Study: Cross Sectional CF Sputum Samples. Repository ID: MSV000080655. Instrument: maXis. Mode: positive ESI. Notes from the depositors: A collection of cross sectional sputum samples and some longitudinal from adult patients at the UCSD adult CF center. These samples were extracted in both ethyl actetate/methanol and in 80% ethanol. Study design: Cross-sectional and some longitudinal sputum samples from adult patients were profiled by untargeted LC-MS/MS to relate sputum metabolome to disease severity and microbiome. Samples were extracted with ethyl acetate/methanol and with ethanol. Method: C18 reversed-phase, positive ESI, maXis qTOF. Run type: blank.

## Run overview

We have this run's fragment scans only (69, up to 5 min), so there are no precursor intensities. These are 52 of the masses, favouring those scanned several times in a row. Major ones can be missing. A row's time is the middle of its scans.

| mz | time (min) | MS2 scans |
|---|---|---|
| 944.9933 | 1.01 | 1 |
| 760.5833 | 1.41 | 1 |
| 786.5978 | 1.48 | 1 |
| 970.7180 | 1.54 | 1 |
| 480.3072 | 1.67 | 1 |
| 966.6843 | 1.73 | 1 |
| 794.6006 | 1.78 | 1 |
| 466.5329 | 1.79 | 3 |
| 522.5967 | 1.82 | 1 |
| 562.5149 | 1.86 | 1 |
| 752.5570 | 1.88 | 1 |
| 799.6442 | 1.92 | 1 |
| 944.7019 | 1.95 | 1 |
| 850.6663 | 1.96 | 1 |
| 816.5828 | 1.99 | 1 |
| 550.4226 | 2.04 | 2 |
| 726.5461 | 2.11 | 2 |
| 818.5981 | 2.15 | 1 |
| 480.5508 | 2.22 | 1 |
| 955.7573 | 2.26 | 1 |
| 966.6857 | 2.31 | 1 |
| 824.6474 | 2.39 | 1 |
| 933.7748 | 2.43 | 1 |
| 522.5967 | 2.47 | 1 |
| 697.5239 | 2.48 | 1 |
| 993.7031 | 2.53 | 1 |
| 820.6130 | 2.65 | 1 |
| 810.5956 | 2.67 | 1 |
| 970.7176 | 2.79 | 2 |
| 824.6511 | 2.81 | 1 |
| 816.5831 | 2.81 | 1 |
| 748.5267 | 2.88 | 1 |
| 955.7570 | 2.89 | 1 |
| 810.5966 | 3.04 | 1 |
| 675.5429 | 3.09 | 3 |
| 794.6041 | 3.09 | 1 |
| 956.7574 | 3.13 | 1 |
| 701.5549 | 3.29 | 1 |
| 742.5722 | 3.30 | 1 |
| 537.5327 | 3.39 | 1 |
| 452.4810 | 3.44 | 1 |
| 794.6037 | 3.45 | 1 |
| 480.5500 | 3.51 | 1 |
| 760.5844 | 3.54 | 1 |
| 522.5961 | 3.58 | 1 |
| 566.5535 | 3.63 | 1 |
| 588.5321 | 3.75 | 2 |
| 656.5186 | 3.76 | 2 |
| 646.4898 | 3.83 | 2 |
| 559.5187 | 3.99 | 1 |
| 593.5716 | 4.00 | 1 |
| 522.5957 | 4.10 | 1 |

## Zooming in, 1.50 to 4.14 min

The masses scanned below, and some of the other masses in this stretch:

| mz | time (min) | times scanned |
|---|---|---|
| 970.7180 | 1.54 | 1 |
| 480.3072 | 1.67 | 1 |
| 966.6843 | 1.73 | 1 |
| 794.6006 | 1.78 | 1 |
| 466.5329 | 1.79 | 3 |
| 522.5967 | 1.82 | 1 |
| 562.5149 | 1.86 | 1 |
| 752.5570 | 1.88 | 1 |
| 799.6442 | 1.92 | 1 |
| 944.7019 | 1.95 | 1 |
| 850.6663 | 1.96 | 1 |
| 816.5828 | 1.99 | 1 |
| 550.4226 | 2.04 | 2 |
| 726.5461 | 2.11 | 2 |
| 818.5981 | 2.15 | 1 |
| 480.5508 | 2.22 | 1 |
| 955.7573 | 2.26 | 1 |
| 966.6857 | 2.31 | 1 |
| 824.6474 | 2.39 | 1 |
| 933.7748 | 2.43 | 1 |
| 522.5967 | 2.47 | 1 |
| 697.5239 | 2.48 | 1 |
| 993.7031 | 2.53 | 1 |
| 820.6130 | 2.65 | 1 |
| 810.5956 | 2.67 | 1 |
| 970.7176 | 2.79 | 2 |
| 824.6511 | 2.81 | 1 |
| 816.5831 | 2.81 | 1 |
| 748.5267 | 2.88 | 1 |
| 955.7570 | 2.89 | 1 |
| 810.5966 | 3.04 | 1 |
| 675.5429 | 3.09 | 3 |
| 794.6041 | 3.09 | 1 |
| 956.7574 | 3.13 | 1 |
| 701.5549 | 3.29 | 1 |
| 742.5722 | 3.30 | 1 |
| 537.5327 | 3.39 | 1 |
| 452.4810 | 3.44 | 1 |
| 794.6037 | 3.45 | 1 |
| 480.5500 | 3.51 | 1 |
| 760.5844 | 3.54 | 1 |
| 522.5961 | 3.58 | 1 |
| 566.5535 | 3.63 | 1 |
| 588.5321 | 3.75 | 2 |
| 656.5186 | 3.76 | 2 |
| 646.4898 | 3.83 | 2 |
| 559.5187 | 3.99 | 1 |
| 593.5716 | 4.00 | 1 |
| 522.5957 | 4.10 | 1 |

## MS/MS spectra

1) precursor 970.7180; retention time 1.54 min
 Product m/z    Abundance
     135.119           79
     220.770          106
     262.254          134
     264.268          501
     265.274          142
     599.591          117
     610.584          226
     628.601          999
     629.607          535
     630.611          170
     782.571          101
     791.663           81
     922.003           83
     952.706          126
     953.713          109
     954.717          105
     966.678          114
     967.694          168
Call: Tentatively the lipid Hex2Cer 42:3;O2 (C54H99NO13, [M+H]+). Confidence 0.50.
Fragment ions:
m/z 953.713 C54H99NO12+•
m/z 952.706 C54H98NO12+ (loss of H2O)
m/z 791.663 C45H91O10+
m/z 629.607 C39H81O5+
m/z 628.601 C42H78NO2+
m/z 264.268 C18H34N+
m/z 262.254 C18H32N+

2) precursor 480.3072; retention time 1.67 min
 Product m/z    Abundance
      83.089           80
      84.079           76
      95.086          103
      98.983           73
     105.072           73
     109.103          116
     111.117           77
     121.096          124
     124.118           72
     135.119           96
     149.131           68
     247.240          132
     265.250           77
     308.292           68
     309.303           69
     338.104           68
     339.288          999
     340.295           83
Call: Lipid: LPE 18:1 (C23H46NO7P, [M+H]+).
Fragment ions:
m/z 339.288 C21H39O3+
m/z 111.117 C8H15+
m/z 98.983 H4O4P+
m/z 95.086 C7H11+

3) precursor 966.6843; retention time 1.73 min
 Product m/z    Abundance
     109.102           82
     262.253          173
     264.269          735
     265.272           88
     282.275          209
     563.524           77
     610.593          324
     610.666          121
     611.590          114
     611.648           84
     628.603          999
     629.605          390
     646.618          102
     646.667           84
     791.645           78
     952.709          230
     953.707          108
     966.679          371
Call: Tentatively the lipid Hex2Cer 42:5;O2 (C54H95NO13, [M+H]+). Confidence 0.57.
Fragment ions:
m/z 966.679 precursor
m/z 628.603 C42H78NO2+
m/z 611.648 C44H83+
m/z 610.593 C42H76NO+
m/z 264.269 C18H34N+
m/z 262.253 C18H32N+
m/z 109.102 C8H13+

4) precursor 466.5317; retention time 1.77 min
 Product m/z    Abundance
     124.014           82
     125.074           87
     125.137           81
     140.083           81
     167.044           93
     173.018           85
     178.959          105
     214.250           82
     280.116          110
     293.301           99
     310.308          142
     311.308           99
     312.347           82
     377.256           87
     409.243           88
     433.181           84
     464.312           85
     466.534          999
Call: Ion formula probably C32H68N+. A better scan would help confirm this.

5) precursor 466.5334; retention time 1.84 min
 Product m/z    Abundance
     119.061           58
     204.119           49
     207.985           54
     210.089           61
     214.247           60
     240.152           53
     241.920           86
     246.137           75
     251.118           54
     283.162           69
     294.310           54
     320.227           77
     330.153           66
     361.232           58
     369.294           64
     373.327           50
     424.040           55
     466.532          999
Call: Ion formula probably C32H68N+. A better scan would help confirm this.

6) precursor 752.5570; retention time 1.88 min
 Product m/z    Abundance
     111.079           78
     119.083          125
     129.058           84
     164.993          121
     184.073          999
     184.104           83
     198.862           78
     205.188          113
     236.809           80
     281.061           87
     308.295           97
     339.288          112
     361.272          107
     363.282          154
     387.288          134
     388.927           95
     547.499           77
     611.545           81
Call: Composition C43H79NO7P+; not identified further. Confidence 0.90. Likely class: Glycerophospholipids.
Fragment ions:
m/z 387.288 C25H39O3+
m/z 361.272 C23H37O3+
m/z 339.288 C21H39O3+
m/z 308.295 C20H38NO+

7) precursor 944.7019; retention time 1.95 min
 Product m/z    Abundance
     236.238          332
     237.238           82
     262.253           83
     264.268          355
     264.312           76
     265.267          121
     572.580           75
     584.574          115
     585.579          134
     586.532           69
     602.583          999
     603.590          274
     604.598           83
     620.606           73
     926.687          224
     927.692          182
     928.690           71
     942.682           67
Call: Tentatively the lipid Hex2Cer 40:2;O2 (C52H97NO13, [M+H]+). Confidence 0.65.
Fragment ions:
m/z 926.687 C52H96NO12+ (loss of H2O)
m/z 604.598 C40H78NO2+
m/z 602.583 C40H76NO2+
m/z 585.579 C37H77O4+
m/z 584.574 C40H74NO+
m/z 264.268 C18H34N+
m/z 262.253 C18H32N+
m/z 236.238 C16H30N+

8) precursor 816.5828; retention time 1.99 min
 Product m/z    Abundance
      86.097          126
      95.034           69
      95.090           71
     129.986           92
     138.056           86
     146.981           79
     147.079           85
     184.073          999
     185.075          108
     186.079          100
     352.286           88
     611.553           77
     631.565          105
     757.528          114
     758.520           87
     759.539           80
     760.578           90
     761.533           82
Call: Ion formula probably C46H84NNaO7P+. This ion alone may not settle the call. Confidence 0.60.
Fragment ions:
m/z 352.286 C21H38NO3+
m/z 147.079 C8H12NaO+
m/z 146.981 C2H5NaO4P+
m/z 138.056 C7H8NO2+
m/z 95.034 C2H7O4+
m/z 86.097 C5H12N+

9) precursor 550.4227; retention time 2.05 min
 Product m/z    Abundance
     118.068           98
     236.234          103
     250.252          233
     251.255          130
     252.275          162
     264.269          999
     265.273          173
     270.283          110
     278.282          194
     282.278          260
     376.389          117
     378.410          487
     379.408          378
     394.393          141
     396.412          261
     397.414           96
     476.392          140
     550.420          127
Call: No annotation.

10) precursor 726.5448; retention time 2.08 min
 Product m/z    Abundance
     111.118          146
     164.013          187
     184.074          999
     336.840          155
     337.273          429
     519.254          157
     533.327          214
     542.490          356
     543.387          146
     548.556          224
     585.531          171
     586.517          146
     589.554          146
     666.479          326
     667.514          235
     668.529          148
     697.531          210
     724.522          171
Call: Ion formula probably C41H77NO7P+. A better scan would help confirm this.

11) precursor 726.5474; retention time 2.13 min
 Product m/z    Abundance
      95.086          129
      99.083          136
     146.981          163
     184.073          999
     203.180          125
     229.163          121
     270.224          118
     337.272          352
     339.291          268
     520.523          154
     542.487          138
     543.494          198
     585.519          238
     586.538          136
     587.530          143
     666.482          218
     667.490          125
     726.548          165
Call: Ion formula probably C41H77NO7P+. A better scan would help confirm this. Confidence 0.70.
Fragment ions:
m/z 726.548 precursor
m/z 667.490 C38H70NO6P+•
m/z 666.482 C38H69NO6P+ (loss of C3H8O)
m/z 543.494 C40H63+
m/z 339.291 C21H39O3+
m/z 337.272 C21H37O3+
m/z 203.180 C15H23+
m/z 95.086 C7H11+

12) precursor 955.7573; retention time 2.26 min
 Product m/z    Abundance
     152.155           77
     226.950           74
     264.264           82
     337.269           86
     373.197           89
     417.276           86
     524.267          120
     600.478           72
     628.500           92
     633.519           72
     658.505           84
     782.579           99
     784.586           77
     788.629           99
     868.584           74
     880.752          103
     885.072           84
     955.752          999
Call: Ion formula probably C57H104NaO9+.

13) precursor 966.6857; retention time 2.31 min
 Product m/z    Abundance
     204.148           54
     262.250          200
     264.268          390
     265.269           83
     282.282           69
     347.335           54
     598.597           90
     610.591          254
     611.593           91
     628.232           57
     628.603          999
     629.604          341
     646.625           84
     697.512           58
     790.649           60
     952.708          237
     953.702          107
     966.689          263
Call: Likely the lipid Hex2Cer 42:5;O2 (C54H95NO13, [M+H]+). Confidence 0.74.
Fragment ions:
m/z 966.689 precursor
m/z 628.603 C42H78NO2+
m/z 610.591 C42H76NO+
m/z 264.268 C18H34N+

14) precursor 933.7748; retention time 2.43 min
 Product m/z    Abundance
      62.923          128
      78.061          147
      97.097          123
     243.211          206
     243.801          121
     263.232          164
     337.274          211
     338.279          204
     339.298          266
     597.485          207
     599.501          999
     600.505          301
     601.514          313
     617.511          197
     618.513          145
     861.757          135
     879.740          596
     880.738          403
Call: Ion formula probably C57H105O9+.

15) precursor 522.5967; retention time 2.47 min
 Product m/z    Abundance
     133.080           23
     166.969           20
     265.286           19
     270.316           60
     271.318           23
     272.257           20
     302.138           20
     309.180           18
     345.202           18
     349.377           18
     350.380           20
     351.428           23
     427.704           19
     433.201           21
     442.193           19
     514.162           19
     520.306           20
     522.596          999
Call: Ion formula probably C36H76N+.

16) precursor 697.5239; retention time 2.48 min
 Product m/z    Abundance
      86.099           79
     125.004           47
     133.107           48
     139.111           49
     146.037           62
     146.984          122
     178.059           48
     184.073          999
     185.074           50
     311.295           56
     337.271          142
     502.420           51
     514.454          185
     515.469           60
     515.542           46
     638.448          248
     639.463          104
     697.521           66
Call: Ion C39H74N2O6P+, likely [M+H]+ of C39H73N2O6P; structure open. Confidence 0.74.
Fragment ions:
m/z 697.521 precursor
m/z 639.463 C36H66NO6P+•
m/z 311.295 C20H39O2+
m/z 146.984 C4H4O4P+
m/z 139.111 C9H15O+

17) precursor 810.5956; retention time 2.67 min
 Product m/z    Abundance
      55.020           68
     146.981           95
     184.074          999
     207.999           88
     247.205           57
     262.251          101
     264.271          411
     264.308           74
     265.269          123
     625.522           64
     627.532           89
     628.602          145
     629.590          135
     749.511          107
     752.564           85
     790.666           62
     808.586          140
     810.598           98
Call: Ion C46H85NO8P+, likely [M+H]+ of C46H84NO8P; structure open. Confidence 0.74.
Fragment ions:
m/z 810.598 precursor
m/z 752.564 C43H79NO7P+ (loss of C3H6O)
m/z 628.602 C42H78NO2+
m/z 627.532 C41H71O4+
m/z 262.251 C18H32N+
m/z 247.205 C17H27O+
m/z 207.999 C5H7NO6P+

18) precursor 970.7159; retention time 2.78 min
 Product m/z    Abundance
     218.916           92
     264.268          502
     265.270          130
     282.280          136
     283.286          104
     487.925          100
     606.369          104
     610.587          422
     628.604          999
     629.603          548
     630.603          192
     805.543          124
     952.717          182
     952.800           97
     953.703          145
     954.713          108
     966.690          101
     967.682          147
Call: [M+H]+ of Hex2Cer 42:3;O2, C54H99NO13. Confidence 0.92.
Fragment ions:
m/z 630.603 C38H80NO5+
m/z 628.604 C42H78NO2+
m/z 282.280 C18H36NO+
m/z 264.268 C18H34N+

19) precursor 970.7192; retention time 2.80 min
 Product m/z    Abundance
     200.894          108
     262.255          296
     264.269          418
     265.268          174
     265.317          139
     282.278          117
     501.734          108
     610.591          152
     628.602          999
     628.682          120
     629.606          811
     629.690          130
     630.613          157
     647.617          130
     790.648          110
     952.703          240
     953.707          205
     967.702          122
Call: Likely the lipid Hex2Cer 42:3;O2 (C54H99NO13, [M+H]+). Confidence 0.90.
Fragment ions:
m/z 952.703 C54H98NO12+ (loss of H2O)
m/z 629.606 C39H81O5+
m/z 628.602 C42H78NO2+
m/z 610.591 C42H76NO+
m/z 282.278 C18H36NO+
m/z 264.269 C18H34N+
m/z 262.255 C18H32N+

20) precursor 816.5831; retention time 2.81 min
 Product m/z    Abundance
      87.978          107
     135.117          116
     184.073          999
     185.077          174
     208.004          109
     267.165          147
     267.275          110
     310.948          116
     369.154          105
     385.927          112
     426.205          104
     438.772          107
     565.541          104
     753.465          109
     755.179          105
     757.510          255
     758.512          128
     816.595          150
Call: Ion formula probably C46H84NNaO7P+. This ion alone may not settle the call. Confidence 0.62.
Fragment ions:
m/z 816.595 precursor
m/z 757.510 C43H75NaO7P+ (loss of C3H9N)
m/z 135.117 C10H15+

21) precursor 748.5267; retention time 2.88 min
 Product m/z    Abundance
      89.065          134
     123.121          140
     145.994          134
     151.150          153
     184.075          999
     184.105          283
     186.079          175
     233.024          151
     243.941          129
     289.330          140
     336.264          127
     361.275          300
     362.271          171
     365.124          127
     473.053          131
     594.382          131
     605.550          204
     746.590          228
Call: Ion formula probably C43H75NO7P+.

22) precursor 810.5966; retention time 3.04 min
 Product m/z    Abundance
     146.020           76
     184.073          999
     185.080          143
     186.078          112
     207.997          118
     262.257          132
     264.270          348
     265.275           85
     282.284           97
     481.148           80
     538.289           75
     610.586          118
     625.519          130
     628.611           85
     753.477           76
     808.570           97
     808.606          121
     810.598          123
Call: PC 38:4, C46H84NO8P, [M+H]+; phosphatidylcholine by its class-specific fragments.
Fragment ions:
m/z 810.598 precursor
m/z 185.080 C9H13O4+
m/z 146.020 CH9NO5P+

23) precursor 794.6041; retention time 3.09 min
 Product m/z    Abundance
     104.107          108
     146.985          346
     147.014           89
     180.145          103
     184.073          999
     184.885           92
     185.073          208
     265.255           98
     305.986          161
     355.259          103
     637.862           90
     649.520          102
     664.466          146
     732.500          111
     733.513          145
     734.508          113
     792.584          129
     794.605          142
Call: Likely the lipid PC O-38:5 (C46H84NO7P, [M+H]+). Confidence 0.80.
Fragment ions:
m/z 794.605 precursor
m/z 664.466 C38H67NO6P+
m/z 355.259 C17H40O5P+
m/z 104.107 C5H14NO+

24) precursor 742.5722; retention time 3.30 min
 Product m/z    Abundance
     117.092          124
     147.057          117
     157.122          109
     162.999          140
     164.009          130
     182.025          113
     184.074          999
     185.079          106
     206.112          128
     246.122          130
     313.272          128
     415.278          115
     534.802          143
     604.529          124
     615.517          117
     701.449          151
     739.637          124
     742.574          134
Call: ether phosphatidylcholine; PC O-34:3; C42H80NO7P; [M+H]+.
Fragment ions:
m/z 604.529 C38H70NO4+
m/z 313.272 C19H37O3+
m/z 157.122 C9H17O2+
m/z 117.092 C6H13O2+

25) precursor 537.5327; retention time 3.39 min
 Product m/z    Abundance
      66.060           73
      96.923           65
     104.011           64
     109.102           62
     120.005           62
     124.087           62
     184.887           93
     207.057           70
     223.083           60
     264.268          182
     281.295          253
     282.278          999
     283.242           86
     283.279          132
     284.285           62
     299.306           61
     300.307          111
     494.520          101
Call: Ion C34H69N2O2+, likely [M+H]+ of C34H68N2O2; structure open. A better scan would help confirm this. Confidence 0.72.
Chance of each structure for C34H68N2O2 [M+H]+:
N-[2-(hexadecanoylamino)ethyl]hexadecanamide, CCCCCCCCCCCCCCCC(=O)NCCNC(=O)CCCCCCCCCCCCCCC 0.26
2-hexyl-N-[2-(2-hexyldecanoylamino)ethyl]decanamide, CCCCCCCCC(CCCCCC)C(=O)NCCNC(=O)C(CCCCCC)CCCCCCCC 0.04
other 0.70
Fragment ions:
m/z 299.306 C18H39N2O+
m/z 283.242 C21H31+
m/z 282.278 C18H36NO+
m/z 281.295 C18H37N2+
m/z 264.268 C18H34N+
m/z 109.102 C8H13+

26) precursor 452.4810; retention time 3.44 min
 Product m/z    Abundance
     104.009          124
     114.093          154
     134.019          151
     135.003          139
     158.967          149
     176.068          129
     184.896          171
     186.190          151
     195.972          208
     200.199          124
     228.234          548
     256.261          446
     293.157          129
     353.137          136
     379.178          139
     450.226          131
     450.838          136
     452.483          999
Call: Ion formula probably C30H62NO+. Some main peaks are unassigned, so the spectrum may be mixed.

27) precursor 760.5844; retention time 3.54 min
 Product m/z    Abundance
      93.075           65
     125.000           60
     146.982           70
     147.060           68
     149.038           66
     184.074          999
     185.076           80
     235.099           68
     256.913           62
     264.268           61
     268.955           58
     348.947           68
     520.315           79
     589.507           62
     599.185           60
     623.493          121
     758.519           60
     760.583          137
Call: Likely the lipid PC 34:1 (C42H82NO8P, [M+H]+). Confidence 0.74.
Fragment ions:
m/z 760.583 precursor
m/z 264.268 C18H34N+
m/z 125.000 C2H6O4P+

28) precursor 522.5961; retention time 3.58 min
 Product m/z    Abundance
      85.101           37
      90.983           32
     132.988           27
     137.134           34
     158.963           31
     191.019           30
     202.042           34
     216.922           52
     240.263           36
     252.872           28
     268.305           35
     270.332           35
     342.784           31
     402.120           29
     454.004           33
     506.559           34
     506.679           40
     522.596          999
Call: Ion formula probably C36H76N+.

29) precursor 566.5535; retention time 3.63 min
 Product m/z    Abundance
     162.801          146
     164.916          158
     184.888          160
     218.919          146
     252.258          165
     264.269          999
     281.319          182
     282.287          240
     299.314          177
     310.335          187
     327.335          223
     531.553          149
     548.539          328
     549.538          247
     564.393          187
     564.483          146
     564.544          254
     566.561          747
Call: Candidate ion formulas, none certain: C36H72NO3+ 0.26.

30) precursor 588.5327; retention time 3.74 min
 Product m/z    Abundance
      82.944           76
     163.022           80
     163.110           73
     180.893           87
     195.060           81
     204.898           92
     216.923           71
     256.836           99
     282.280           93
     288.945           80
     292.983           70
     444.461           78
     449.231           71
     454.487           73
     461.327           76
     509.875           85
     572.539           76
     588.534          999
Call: Ion formula probably C36H71NNaO3+. This ion alone may not settle the call.

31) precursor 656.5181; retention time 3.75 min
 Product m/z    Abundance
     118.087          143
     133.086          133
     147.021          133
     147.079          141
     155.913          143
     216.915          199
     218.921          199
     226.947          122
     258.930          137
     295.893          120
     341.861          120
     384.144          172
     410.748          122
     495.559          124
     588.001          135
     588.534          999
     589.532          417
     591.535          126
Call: Fragments with one fitting formula: 133.086 C6H13O3+, 118.087 C5H12NO2+.

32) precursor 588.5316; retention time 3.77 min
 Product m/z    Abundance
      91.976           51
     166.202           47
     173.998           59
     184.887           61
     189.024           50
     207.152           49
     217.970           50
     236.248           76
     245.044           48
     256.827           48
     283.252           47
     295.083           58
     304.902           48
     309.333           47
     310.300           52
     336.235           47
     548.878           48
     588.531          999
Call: Ion formula probably C36H71NNaO3+. This ion alone may not settle the call.

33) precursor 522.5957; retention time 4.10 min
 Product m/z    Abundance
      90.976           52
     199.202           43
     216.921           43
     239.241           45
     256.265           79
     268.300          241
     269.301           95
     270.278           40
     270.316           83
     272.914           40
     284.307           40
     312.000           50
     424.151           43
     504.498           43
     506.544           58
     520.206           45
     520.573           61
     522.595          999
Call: Ion formula probably C36H76N+.

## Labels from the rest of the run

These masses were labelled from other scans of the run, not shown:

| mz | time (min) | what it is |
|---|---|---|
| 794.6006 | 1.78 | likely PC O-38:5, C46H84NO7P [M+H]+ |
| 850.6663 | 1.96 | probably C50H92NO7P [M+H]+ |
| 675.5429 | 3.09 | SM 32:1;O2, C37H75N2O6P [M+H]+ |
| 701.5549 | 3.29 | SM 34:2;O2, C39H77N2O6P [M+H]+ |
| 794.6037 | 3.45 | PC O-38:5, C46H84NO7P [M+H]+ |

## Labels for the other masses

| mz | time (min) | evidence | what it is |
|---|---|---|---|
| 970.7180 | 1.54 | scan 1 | tentatively Hex2Cer 42:3;O2, C54H99NO13 [M+H]+ |
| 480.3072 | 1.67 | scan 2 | LPE 18:1, C23H46NO7P [M+H]+ |
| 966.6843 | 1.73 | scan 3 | tentatively Hex2Cer 42:5;O2, C54H95NO13 [M+H]+ |
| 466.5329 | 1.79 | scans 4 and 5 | tentatively C32H68N+ |
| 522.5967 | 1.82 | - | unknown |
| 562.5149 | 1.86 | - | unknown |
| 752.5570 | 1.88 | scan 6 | C43H79NO7P+ |
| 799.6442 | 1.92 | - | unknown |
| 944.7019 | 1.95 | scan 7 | tentatively Hex2Cer 40:2;O2, C52H97NO13 [M+H]+ |
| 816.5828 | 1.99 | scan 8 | tentatively C46H84NNaO7P+ |
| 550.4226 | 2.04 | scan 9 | unknown |
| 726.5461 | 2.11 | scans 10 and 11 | tentatively C41H77NO7P+ |
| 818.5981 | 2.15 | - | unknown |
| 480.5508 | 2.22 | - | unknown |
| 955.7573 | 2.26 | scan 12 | tentatively C57H104NaO9+ |
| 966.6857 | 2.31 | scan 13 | likely Hex2Cer 42:5;O2, C54H95NO13 [M+H]+ |
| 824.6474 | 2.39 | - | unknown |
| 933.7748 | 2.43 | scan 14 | tentatively C57H105O9+ |
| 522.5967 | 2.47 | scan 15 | tentatively C36H76N+ |
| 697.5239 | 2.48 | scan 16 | probably C39H73N2O6P [M+H]+ |
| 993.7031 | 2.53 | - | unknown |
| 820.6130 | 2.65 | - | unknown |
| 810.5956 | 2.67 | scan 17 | probably C46H84NO8P [M+H]+ |
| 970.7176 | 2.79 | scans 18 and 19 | Hex2Cer 42:3;O2, C54H99NO13 [M+H]+ |
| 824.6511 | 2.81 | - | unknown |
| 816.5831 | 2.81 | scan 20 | tentatively C46H84NNaO7P+ |
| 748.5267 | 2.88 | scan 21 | tentatively C43H75NO7P+ |
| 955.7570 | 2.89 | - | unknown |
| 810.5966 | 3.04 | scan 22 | PC 38:4, C46H84NO8P [M+H]+ |
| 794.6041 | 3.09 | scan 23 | likely PC O-38:5, C46H84NO7P [M+H]+ |
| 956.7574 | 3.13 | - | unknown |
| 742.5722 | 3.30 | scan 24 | PC O-34:3, C42H80NO7P [M+H]+ |
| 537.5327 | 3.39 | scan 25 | probably C34H68N2O2 [M+H]+ |
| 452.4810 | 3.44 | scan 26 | tentatively C30H62NO+ (the spectrum may be mixed) |
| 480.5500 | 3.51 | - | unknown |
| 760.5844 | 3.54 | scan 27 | likely PC 34:1, C42H82NO8P [M+H]+ |
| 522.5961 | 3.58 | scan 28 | tentatively C36H76N+ |
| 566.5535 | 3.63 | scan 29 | unknown |
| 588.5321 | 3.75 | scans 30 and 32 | tentatively C36H71NNaO3+ |
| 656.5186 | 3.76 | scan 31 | unknown |
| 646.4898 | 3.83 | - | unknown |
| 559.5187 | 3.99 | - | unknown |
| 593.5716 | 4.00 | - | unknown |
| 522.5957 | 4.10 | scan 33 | tentatively C36H76N+ |